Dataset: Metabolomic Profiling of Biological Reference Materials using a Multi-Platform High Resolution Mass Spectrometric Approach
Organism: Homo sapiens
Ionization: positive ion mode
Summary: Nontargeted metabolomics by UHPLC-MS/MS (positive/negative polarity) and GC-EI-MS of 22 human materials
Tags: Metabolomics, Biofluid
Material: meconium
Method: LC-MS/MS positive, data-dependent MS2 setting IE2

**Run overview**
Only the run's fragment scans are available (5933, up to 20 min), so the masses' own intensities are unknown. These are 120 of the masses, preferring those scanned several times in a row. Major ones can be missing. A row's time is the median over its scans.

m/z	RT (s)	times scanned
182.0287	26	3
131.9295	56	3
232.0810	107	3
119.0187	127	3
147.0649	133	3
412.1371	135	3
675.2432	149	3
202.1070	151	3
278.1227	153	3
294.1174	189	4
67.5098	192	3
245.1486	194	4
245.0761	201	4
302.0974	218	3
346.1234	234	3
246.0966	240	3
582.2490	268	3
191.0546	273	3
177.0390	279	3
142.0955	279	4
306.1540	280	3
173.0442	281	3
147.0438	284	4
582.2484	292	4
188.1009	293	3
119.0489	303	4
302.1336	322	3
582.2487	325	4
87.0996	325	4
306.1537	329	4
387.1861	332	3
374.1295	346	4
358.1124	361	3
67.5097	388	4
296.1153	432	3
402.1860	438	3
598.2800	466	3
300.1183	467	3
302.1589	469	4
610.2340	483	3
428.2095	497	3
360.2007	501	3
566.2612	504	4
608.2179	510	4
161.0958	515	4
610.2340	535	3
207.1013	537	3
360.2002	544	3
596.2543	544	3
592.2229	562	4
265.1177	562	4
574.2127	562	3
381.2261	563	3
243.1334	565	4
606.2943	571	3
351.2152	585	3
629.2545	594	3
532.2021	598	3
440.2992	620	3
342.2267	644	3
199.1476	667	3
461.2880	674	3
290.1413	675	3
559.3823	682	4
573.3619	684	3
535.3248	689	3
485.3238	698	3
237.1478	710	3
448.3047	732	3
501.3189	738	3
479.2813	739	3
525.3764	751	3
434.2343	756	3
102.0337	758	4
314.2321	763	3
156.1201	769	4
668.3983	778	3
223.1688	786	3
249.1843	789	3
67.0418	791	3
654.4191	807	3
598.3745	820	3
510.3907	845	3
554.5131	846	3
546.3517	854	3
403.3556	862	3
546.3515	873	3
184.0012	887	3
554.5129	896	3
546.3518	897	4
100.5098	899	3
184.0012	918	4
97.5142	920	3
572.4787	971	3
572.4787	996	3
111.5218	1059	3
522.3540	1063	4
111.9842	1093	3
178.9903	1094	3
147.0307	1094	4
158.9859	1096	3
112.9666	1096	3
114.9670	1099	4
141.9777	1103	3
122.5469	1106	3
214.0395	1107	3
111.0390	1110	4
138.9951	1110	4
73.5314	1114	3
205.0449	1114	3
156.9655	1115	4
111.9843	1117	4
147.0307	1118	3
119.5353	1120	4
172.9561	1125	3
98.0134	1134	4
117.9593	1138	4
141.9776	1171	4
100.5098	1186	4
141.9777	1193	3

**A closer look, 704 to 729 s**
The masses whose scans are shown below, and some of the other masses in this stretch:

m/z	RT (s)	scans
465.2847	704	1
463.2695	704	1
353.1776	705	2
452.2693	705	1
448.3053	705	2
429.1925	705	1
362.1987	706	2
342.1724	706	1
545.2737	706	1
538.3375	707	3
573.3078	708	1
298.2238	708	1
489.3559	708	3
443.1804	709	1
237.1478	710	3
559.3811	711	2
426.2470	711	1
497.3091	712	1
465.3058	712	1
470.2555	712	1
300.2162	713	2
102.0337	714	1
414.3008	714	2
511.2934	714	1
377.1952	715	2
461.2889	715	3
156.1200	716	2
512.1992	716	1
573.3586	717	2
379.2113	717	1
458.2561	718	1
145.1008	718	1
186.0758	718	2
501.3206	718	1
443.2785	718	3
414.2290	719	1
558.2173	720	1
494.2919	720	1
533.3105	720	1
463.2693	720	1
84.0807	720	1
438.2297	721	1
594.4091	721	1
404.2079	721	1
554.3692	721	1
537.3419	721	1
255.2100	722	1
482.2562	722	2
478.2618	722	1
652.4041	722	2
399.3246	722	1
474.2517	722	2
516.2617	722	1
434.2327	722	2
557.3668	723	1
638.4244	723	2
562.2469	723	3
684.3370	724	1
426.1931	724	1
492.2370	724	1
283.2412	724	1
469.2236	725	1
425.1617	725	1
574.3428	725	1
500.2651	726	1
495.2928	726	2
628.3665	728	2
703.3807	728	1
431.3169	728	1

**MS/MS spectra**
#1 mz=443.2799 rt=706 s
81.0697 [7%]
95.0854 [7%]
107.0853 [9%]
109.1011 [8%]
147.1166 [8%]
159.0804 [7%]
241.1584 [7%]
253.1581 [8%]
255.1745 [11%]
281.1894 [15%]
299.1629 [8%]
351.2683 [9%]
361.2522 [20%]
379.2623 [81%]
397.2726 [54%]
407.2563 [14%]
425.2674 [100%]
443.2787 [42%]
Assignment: The ion is C27H39O5+. Likely class: Steroids and steroid derivatives.
Assigned peaks:
  443.2787: precursor
  425.2674: C27H37O4+ (loss of H2O)
  407.2563: C27H35O3+ (loss of 2 H2O)
  397.2726: C26H37O3+ (loss of CH2O2)
  379.2623: C26H35O2+ (loss of CH2O2 + H2O)
  361.2522: C26H33O+
  351.2683: C25H35O+ (loss of C2H4O4)
  299.1629: C19H23O3+ (loss of C8H16O2)
  281.1894: C20H25O+ (loss of C7H14O4)
  255.1745: C18H23O+ (loss of C9H16O4)
  253.1581: C18H21O+ (loss of C9H18O4)
  241.1584: C17H21O+
  159.0804: C11H11O+
  147.1166: C11H15+
  109.1011: C8H13+
  107.0853: C8H11+
  95.0854: C7H11+
  81.0697: C6H9+

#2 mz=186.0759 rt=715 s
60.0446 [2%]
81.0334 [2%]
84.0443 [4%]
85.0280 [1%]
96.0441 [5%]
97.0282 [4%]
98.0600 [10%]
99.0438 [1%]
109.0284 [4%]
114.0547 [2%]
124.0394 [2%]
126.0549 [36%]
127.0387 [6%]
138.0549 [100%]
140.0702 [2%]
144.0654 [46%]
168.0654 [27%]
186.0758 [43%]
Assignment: The ion is C8H12NO4+. Likely class: Organooxygen compounds.
Assigned peaks:
  186.0758: precursor
  168.0654: C8H10NO3+ (loss of H2O)
  144.0654: C6H10NO3+ (loss of C2H2O)
  138.0549: C7H8NO2+ (loss of CH4O2)
  127.0387: C6H7O3+ (loss of C2H5NO)
  126.0549: C6H8NO2+ (loss of C2H4O2)
  109.0284: C6H5O2+ (loss of C2H7NO2)
  98.0600: C5H8NO+ (loss of C3H4O3)
  96.0441: C5H6NO+ (loss of C3H6O3)

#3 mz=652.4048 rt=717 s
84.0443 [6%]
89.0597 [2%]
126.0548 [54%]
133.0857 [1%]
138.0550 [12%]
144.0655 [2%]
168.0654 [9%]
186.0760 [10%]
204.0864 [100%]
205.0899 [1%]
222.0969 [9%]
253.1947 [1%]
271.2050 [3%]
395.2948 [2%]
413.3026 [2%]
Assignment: The ion is C35H58NO10+. Likely class: Steroids and steroid derivatives.
Assigned peaks:
  222.0969: C8H16NO6+
  204.0864: C8H14NO5+
  186.0760: C8H12NO4+
  168.0654: C8H10NO3+
  138.0550: C7H8NO2+
  126.0548: C6H8NO2+
  84.0443: C4H6NO+

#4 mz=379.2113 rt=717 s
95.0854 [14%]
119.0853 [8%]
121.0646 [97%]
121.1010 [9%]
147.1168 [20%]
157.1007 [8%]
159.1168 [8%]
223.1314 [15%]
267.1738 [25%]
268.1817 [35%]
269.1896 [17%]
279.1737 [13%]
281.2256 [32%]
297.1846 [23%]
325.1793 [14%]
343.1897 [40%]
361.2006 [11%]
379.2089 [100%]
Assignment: Likely formula C21H30O6 ([M+H]+, ion C21H31O6+).
Assigned peaks:
  379.2089: precursor
  361.2006: C21H29O5+ (loss of H2O)
  343.1897: C21H27O4+ (loss of 2 H2O)
  325.1793: C21H25O3+ (loss of 3 H2O)
  297.1846: C20H25O2+
  279.1737: C20H23O+
  269.1896: C19H25O+ (loss of C2H6O5)
  268.1817: C19H24O+•
  267.1738: C19H23O+
  159.1168: C12H15+
  157.1007: C12H13+
  147.1168: C11H15+
  121.1010: C9H13+
  121.0646: C8H9O+
  119.0853: C9H11+
  95.0854: C7H11+
Ranked candidates for C21H30O6 [M+H]+:
  CC12CCC(=O)C=C1CCC1C2C(O)CC2(C)C1CCC2(O)C(=O)C(O)O 0.23
  CC12CCC(=O)C=C1CCC1C2C(O)CC23COC(O)(CO)C2(O)CCC13 0.08
  18-hydroxycortisol, CC12CCC(=O)C=C1CCC1C2C(O)CC2(CO)C1CCC2(O)C(=O)CO 0.05
  CC12CCC(=O)C=C1CCC1C2C(O)(O)CC2(C)C1CCC2(O)C(=O)CO 0.04
  CC12CCC(=O)C=C1CCC1C2C(O)CC2(C)C(O)(C(=O)CO)CCC12O 0.03
  none of these 0.57

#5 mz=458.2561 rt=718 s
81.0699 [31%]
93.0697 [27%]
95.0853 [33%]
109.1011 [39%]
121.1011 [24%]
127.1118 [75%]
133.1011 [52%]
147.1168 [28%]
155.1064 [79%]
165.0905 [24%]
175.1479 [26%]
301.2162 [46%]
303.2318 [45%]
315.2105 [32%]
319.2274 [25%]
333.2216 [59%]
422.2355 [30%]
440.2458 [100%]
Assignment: Ion formula probably C23H40NO6S+.
Assigned peaks:
  440.2458: C23H38NO5S+ (loss of H2O)
  422.2355: C23H36NO4S+ (loss of 2 H2O)
  319.2274: C20H31O3+ (loss of C3H9NO3S)
  303.2318: C20H31O2+ (loss of C3H9NO4S)
  301.2162: C20H29O2+
  175.1479: C13H19+
  165.0905: C10H13O2+
  155.1064: C9H15O2+
  147.1168: C11H15+
  133.1011: C10H13+
  127.1118: C8H15O+
  121.1011: C9H13+
  109.1011: C8H13+
  95.0853: C7H11+
  93.0697: C7H9+
  81.0699: C6H9+
Ranked candidates for C23H39NO6S [M+H]+:
  Clathrimide B, C=C1CCC2C(C)(C=CC(O)C(C)(C)O)CCCC2(C)C1CC(=O)NCCS(=O)(=O)O 0.31
  none of these 0.69

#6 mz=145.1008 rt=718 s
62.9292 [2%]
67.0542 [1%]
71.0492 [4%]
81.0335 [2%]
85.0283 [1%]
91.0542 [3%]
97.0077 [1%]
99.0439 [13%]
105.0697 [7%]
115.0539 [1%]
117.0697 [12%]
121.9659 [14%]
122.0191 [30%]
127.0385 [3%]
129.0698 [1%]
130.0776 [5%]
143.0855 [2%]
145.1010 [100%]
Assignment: Ion formula probably C11H13+.

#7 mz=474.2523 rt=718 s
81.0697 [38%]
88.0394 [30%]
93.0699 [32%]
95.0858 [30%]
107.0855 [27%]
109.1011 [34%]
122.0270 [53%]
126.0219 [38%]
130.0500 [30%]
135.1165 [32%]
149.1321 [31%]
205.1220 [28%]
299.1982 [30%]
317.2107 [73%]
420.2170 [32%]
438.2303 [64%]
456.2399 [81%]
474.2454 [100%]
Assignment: Neutral losses: 2 H2O to 438.2303. Low-mass fragments fit 149.1321 C11H17+, 135.1165 C10H15+, 130.0500 C5H8NO3+, 109.1011 C8H13+, 107.0855 C8H11+, 95.0858 C7H11+, 93.0699 C7H9+, 88.0394 C3H6NO2+, 81.0697 C6H9+.

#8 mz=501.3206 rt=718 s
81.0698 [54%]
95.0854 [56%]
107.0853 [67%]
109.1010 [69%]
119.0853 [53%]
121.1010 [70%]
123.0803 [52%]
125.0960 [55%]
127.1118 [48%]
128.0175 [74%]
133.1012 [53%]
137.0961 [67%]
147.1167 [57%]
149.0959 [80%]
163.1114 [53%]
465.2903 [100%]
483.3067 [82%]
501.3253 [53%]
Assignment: Ion formula probably C30H45O6+.
Assigned peaks:
  501.3253: precursor
  163.1114: C11H15O+
  149.0959: C10H13O+
  147.1167: C11H15+
  137.0961: C9H13O+
  133.1012: C10H13+
  127.1118: C8H15O+
  125.0960: C8H13O+
  123.0803: C8H11O+
  121.1010: C9H13+
  119.0853: C9H11+
  109.1010: C8H13+
  107.0853: C8H11+
  95.0854: C7H11+
  81.0698: C6H9+

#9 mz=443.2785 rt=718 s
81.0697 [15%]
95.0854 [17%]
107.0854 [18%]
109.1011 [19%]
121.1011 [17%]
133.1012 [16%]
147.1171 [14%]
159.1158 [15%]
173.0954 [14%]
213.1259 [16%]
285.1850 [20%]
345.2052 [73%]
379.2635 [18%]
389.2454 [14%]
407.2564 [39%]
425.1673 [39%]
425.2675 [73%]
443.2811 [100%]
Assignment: The ion is C27H39O5+.
Assigned peaks:
  443.2811: precursor
  425.2675: C27H37O4+ (loss of H2O)
  407.2564: C27H35O3+ (loss of 2 H2O)
  379.2635: C26H35O2+ (loss of CH2O2 + H2O)
  345.2052: C21H29O4+ (loss of C6H10O)
  285.1850: C19H25O2+ (loss of C8H14O3)
  173.0954: C12H13O+
  159.1158: C12H15+
  147.1171: C11H15+
  133.1012: C10H13+
  121.1011: C9H13+
  109.1011: C8H13+
  107.0854: C8H11+
  95.0854: C7H11+
  81.0697: C6H9+

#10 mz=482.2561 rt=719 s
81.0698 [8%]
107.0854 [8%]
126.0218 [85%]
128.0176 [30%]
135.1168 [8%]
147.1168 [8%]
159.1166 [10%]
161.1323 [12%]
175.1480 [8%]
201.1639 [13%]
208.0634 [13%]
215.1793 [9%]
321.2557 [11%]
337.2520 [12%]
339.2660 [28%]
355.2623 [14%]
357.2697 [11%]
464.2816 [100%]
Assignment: Low-mass fragments fit 161.1323 C12H17+, 159.1166 C12H15+, 147.1168 C11H15+, 135.1168 C10H15+, 107.0854 C8H11+, 81.0698 C6H9+.

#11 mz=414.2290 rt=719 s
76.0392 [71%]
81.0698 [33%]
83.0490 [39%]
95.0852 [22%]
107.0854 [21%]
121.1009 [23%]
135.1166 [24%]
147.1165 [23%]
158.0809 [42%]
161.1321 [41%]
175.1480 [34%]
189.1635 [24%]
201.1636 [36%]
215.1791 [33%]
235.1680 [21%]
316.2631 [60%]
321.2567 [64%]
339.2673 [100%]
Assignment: Low-mass fragments fit 161.1321 C12H17+, 158.0809 C7H12NO3+, 147.1165 C11H15+, 135.1166 C10H15+, 121.1009 C9H13+, 107.0854 C8H11+, 95.0852 C7H11+, 83.0490 C5H7O+, 81.0698 C6H9+, 76.0392 C2H6NO2+.

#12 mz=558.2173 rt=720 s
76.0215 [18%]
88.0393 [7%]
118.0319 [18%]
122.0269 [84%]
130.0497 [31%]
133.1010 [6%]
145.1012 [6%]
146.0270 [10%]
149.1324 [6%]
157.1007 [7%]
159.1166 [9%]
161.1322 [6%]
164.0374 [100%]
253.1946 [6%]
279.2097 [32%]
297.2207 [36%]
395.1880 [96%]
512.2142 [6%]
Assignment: Low-mass fragments fit 161.1322 C12H17+, 159.1166 C12H15+, 157.1007 C12H13+, 149.1324 C11H17+, 145.1012 C11H13+, 133.1010 C10H13+, 130.0497 C5H8NO3+, 88.0393 C3H6NO2+. Candidate ion formulas, none certain: C26H40NO8S2+, score 0.09.

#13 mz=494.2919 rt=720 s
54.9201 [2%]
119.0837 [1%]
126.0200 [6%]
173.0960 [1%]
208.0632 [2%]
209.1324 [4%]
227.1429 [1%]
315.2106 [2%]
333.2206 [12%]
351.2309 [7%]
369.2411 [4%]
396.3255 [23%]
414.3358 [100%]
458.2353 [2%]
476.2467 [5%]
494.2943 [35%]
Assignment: The ion is C27H44NO5S+.
Assigned peaks:
  494.2943: precursor
  414.3358: C27H44NO2+ (loss of SO3)
  396.3255: C27H42NO+ (loss of H2O4S)
  369.2411: C24H33O3+
  351.2309: C24H31O2+
  333.2206: C24H29O+

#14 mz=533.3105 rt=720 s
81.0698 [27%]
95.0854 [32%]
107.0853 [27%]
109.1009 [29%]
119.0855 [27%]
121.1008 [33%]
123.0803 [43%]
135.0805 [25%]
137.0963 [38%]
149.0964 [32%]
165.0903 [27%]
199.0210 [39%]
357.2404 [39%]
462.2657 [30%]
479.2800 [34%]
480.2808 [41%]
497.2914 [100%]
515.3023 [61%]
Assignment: Ion formula probably C30H45O8+.
Assigned peaks:
  479.2800: C30H39O5+ (loss of 3 H2O)
  165.0903: C10H13O2+
  149.0964: C10H13O+
  137.0963: C9H13O+
  135.0805: C9H11O+
  123.0803: C8H11O+
  121.1008: C9H13+
  119.0855: C9H11+
  109.1009: C8H13+
  107.0853: C8H11+
  95.0854: C7H11+
  81.0698: C6H9+

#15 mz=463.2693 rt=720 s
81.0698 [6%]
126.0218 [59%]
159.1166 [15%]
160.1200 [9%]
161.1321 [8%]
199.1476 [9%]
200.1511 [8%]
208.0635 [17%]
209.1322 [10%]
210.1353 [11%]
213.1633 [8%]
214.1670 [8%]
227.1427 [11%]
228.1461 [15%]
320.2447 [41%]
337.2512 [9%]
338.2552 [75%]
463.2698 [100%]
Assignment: Ion formula probably C26H39O7+. A better scan would help confirm this. Some main peaks are unassigned, so the spectrum may be mixed.

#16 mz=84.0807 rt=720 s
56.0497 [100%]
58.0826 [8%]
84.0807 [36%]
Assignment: The ion is C5H10N+. A better scan would help confirm this.
Assigned peaks:
  84.0807: precursor
  56.0497: C3H6N+ (loss of C2H4)

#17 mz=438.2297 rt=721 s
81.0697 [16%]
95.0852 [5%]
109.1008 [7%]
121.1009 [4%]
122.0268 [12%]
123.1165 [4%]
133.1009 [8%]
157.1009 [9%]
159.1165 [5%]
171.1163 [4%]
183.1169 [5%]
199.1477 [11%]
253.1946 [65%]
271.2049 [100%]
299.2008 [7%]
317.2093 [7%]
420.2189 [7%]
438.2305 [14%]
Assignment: Ion formula probably C23H36NO5S+.
Assigned peaks:
  438.2305: precursor
  420.2189: C23H34NO4S+ (loss of H2O)
  299.2008: C20H27O2+ (loss of C3H9NO3S)
  271.2049: C19H27O+ (loss of C4H9NO4S)
  253.1946: C19H25+ (loss of C4H11NO5S)
  199.1477: C15H19+
  183.1169: C14H15+
  171.1163: C13H15+
  159.1165: C12H15+
  157.1009: C12H13+
  133.1009: C10H13+
  123.1165: C9H15+
  122.0268: C3H8NO2S+
  121.1009: C9H13+
  109.1008: C8H13+
  95.0852: C7H11+
  81.0697: C6H9+

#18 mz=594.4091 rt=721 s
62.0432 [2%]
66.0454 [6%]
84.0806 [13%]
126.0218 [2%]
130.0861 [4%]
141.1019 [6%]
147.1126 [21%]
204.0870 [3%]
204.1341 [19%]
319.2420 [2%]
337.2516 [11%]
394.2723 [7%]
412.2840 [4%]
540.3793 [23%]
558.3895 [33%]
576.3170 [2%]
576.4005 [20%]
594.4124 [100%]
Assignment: [M+H]+ of C32H55N3O7; a weak lead is CC(CCC(=O)NCC(=O)NC(CCCCN)C(=O)O)C1CCC2C3C(O)CC4CC(O)CCC4(C)C3CC(O)C12C or something close to it. Likely class: Steroids and steroid derivatives.
Assigned peaks:
  594.4124: precursor
  576.4005: C32H54N3O6+ (loss of H2O)
  558.3895: C32H52N3O5+ (loss of 2 H2O)
  540.3793: C32H50N3O4+ (loss of 3 H2O)
  394.2723: C23H38O5+•
  319.2420: C24H31+
  204.1341: C8H18N3O3+
  204.0870: C8H14NO5+
  147.1126: C6H15N2O2+
  141.1019: C7H13N2O+
  130.0861: C6H12NO2+
  84.0806: C5H10N+

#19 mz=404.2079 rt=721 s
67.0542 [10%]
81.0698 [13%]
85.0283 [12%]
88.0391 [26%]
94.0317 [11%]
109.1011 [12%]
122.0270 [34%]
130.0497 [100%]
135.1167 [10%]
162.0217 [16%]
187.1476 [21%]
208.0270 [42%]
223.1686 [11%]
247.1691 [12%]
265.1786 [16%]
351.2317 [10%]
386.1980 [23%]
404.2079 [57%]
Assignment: Neutral losses: H2O to 386.1980. Low-mass fragments fit 135.1167 C10H15+, 130.0497 C5H8NO3+, 109.1011 C8H13+, 88.0391 C3H6NO2+, 85.0283 C4H5O2+, 81.0698 C6H9+, 67.0542 C5H7+. Candidate ion formulas, none certain: C19H34NO6S+, score 0.42.

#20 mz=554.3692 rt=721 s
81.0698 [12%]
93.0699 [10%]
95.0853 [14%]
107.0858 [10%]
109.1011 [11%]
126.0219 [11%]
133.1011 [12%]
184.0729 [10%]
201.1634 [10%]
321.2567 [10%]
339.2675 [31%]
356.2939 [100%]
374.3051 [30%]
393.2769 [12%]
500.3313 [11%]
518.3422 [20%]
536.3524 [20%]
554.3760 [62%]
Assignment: Neutral losses: C6H12O6 to 374.3051. Low-mass fragments fit 133.1011 C10H13+, 109.1011 C8H13+, 107.0858 C8H11+, 95.0853 C7H11+, 93.0699 C7H9+, 81.0698 C6H9+.

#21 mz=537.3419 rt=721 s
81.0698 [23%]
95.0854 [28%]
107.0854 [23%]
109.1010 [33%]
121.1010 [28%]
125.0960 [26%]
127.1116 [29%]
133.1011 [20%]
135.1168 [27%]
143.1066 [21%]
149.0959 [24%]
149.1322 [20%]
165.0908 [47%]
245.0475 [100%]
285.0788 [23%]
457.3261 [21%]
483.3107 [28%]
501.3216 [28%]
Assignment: Likely formula C30H48O8 ([M+H]+, ion C30H49O8+). A better scan would help confirm this.
Assigned peaks:
  501.3216: C30H45O6+ (loss of 2 H2O)
  483.3107: C30H43O5+ (loss of 3 H2O)
  165.0908: C10H13O2+
  149.1322: C11H17+
  149.0959: C10H13O+
  143.1066: C8H15O2+
  135.1168: C10H15+
  133.1011: C10H13+
  127.1116: C8H15O+
  125.0960: C8H13O+
  121.1010: C9H13+
  109.1010: C8H13+
  107.0854: C8H11+
  95.0854: C7H11+
  81.0698: C6H9+

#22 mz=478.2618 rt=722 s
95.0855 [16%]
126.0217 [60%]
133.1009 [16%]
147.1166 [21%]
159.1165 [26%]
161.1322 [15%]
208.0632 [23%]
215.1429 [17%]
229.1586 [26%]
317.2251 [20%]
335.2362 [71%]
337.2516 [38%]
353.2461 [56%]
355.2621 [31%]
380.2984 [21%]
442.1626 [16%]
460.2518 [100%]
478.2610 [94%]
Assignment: The ion is C26H40NO5S+. Likely class: Steroids and steroid derivatives. Possibly formed in the source.
Assigned peaks:
  478.2610: precursor
  460.2518: C26H38NO4S+ (loss of H2O)
  355.2621: C24H35O2+ (loss of C2H5NO3S)
  353.2461: C24H33O2+ (loss of C2H7NO3S)
  337.2516: C24H33O+ (loss of C2H7NO4S)
  335.2362: C24H31O+
  317.2251: C24H29+
  229.1586: C16H21O+
  215.1429: C15H19O+
  208.0632: C7H14NO4S+
  161.1322: C12H17+
  159.1165: C12H15+
  147.1166: C11H15+
  133.1009: C10H13+
  126.0217: C2H8NO3S+
  95.0855: C7H11+

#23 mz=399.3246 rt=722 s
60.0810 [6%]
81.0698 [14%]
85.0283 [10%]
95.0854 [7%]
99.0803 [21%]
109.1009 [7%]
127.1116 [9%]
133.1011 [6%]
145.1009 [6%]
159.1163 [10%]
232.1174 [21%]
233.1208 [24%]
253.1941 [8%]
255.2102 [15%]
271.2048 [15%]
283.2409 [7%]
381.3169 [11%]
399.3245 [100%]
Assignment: The ion is C27H43O2+.
Assigned peaks:
  399.3245: precursor
  283.2409: C21H31+ (loss of C6H12O2)
  271.2048: C19H27O+ (loss of C8H16O)
  255.2102: C19H27+ (loss of C8H16O2)
  253.1941: C19H25+ (loss of C8H18O2)
  159.1163: C12H15+
  145.1009: C11H13+
  133.1011: C10H13+
  127.1116: C8H15O+
  109.1009: C8H13+
  99.0803: C6H11O+
  95.0854: C7H11+
  85.0283: C4H5O2+
  81.0698: C6H9+

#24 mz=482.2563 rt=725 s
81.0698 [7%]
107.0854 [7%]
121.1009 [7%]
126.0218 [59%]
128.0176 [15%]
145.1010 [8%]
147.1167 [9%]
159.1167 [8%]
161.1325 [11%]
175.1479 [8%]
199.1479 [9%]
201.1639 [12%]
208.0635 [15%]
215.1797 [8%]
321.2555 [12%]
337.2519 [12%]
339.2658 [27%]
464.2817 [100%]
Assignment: Low-mass fragments fit 161.1325 C12H17+, 159.1167 C12H15+, 147.1167 C11H15+, 145.1010 C11H13+, 121.1009 C9H13+, 107.0854 C8H11+, 81.0698 C6H9+.

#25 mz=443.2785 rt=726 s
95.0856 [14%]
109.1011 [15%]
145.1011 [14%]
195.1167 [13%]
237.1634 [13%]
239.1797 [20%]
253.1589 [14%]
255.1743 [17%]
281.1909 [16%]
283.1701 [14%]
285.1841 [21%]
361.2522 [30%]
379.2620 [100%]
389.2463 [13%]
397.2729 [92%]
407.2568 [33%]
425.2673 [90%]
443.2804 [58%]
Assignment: The ion is C27H39O5+. Likely class: Steroids and steroid derivatives.
Assigned peaks:
  443.2804: precursor
  425.2673: C27H37O4+ (loss of H2O)
  407.2568: C27H35O3+ (loss of 2 H2O)
  397.2729: C26H37O3+ (loss of CH2O2)
  389.2463: C27H33O2+ (loss of 3 H2O)
  379.2620: C26H35O2+ (loss of CH2O2 + H2O)
  361.2522: C26H33O+
  285.1841: C19H25O2+ (loss of C8H14O3)
  255.1743: C18H23O+ (loss of C9H16O4)
  253.1589: C18H21O+ (loss of C9H18O4)
  239.1797: C18H23+
  237.1634: C18H21+
  195.1167: C15H15+
  145.1011: C11H13+
  109.1011: C8H13+
  95.0856: C7H11+

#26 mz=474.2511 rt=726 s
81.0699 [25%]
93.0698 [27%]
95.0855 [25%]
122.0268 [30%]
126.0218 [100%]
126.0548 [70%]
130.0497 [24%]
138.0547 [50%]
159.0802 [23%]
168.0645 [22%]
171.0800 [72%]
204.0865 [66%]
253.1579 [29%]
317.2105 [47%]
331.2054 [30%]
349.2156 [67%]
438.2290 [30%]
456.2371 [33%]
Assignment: Ion formula probably C23H40NO7S+.
Assigned peaks:
  438.2290: C23H36NO5S+ (loss of 2 H2O)
  317.2105: C20H29O3+
  253.1579: C18H21O+
  204.0865: C8H14NO5+
  171.0800: C12H11O+
  168.0645: C8H10NO3+
  159.0802: C11H11O+
  138.0547: C7H8NO2+
  130.0497: C5H8NO3+
  126.0548: C6H8NO2+
  126.0218: C2H8NO3S+
  122.0268: C3H8NO2S+
  95.0855: C7H11+
  93.0698: C7H9+
  81.0699: C6H9+

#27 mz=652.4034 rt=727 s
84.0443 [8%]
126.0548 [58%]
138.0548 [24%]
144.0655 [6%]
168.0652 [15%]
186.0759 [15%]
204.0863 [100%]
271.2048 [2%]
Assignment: The ion is C35H58NO10+.
Assigned peaks:
  204.0863: C8H14NO5+
  186.0759: C8H12NO4+
  168.0652: C8H10NO3+
  144.0655: C6H10NO3+
  138.0548: C7H8NO2+
  126.0548: C6H8NO2+
  84.0443: C4H6NO+

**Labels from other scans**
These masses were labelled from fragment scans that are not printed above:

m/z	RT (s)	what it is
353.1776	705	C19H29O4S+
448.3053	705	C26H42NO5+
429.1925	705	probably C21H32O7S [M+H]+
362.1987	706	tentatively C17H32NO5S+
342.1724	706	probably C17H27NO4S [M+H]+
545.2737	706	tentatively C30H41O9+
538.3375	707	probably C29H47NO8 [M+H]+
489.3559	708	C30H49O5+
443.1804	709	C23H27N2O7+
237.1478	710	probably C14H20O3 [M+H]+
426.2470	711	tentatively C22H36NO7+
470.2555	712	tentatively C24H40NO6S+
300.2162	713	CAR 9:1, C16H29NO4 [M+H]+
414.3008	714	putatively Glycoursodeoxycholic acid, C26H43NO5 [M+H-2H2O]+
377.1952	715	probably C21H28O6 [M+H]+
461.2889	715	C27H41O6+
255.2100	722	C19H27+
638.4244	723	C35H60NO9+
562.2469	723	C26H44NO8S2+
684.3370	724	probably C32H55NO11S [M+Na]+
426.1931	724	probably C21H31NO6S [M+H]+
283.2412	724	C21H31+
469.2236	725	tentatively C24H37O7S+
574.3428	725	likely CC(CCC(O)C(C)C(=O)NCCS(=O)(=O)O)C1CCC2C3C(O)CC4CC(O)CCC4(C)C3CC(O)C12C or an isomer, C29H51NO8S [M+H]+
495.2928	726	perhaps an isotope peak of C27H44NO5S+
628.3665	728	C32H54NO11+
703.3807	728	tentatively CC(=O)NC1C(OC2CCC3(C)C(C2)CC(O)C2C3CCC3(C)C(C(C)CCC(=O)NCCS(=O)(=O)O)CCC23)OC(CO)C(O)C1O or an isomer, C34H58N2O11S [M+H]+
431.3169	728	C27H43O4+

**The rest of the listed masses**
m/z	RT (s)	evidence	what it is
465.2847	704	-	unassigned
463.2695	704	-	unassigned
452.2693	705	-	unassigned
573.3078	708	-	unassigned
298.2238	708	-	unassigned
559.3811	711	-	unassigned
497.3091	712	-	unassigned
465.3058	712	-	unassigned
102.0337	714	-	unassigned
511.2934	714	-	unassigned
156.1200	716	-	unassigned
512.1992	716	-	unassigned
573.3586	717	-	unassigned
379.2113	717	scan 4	probably C21H30O6 [M+H]+
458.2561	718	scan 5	tentatively C23H40NO6S+
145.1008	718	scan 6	tentatively C11H13+
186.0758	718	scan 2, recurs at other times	C8H12NO4+ (perhaps background, or a peak's tail)
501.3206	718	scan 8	tentatively C30H45O6+
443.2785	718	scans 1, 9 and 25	C27H39O5+
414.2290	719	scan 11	unassigned
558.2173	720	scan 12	unassigned
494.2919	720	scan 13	C27H44NO5S+
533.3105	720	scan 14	tentatively C30H45O8+
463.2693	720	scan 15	tentatively C26H39O7+ (the spectrum may be mixed)
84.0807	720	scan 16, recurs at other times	probably C5H10N+ (perhaps background, or a peak's tail)
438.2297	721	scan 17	tentatively C23H36NO5S+
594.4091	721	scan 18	tentatively CC(CCC(=O)NCC(=O)NC(CCCCN)C(=O)O)C1CCC2C3C(O)CC4CC(O)CCC4(C)C3CC(O)C12C or an isomer, C32H55N3O7 [M+H]+
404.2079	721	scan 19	unassigned
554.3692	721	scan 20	unassigned
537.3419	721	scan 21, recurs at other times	probably C30H48O8 [M+H]+ (perhaps background, or a peak's tail)
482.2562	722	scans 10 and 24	unassigned
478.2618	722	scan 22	C26H40NO5S+
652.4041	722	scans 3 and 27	C35H58NO10+
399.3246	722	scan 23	C27H43O2+
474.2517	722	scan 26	tentatively C23H40NO7S+
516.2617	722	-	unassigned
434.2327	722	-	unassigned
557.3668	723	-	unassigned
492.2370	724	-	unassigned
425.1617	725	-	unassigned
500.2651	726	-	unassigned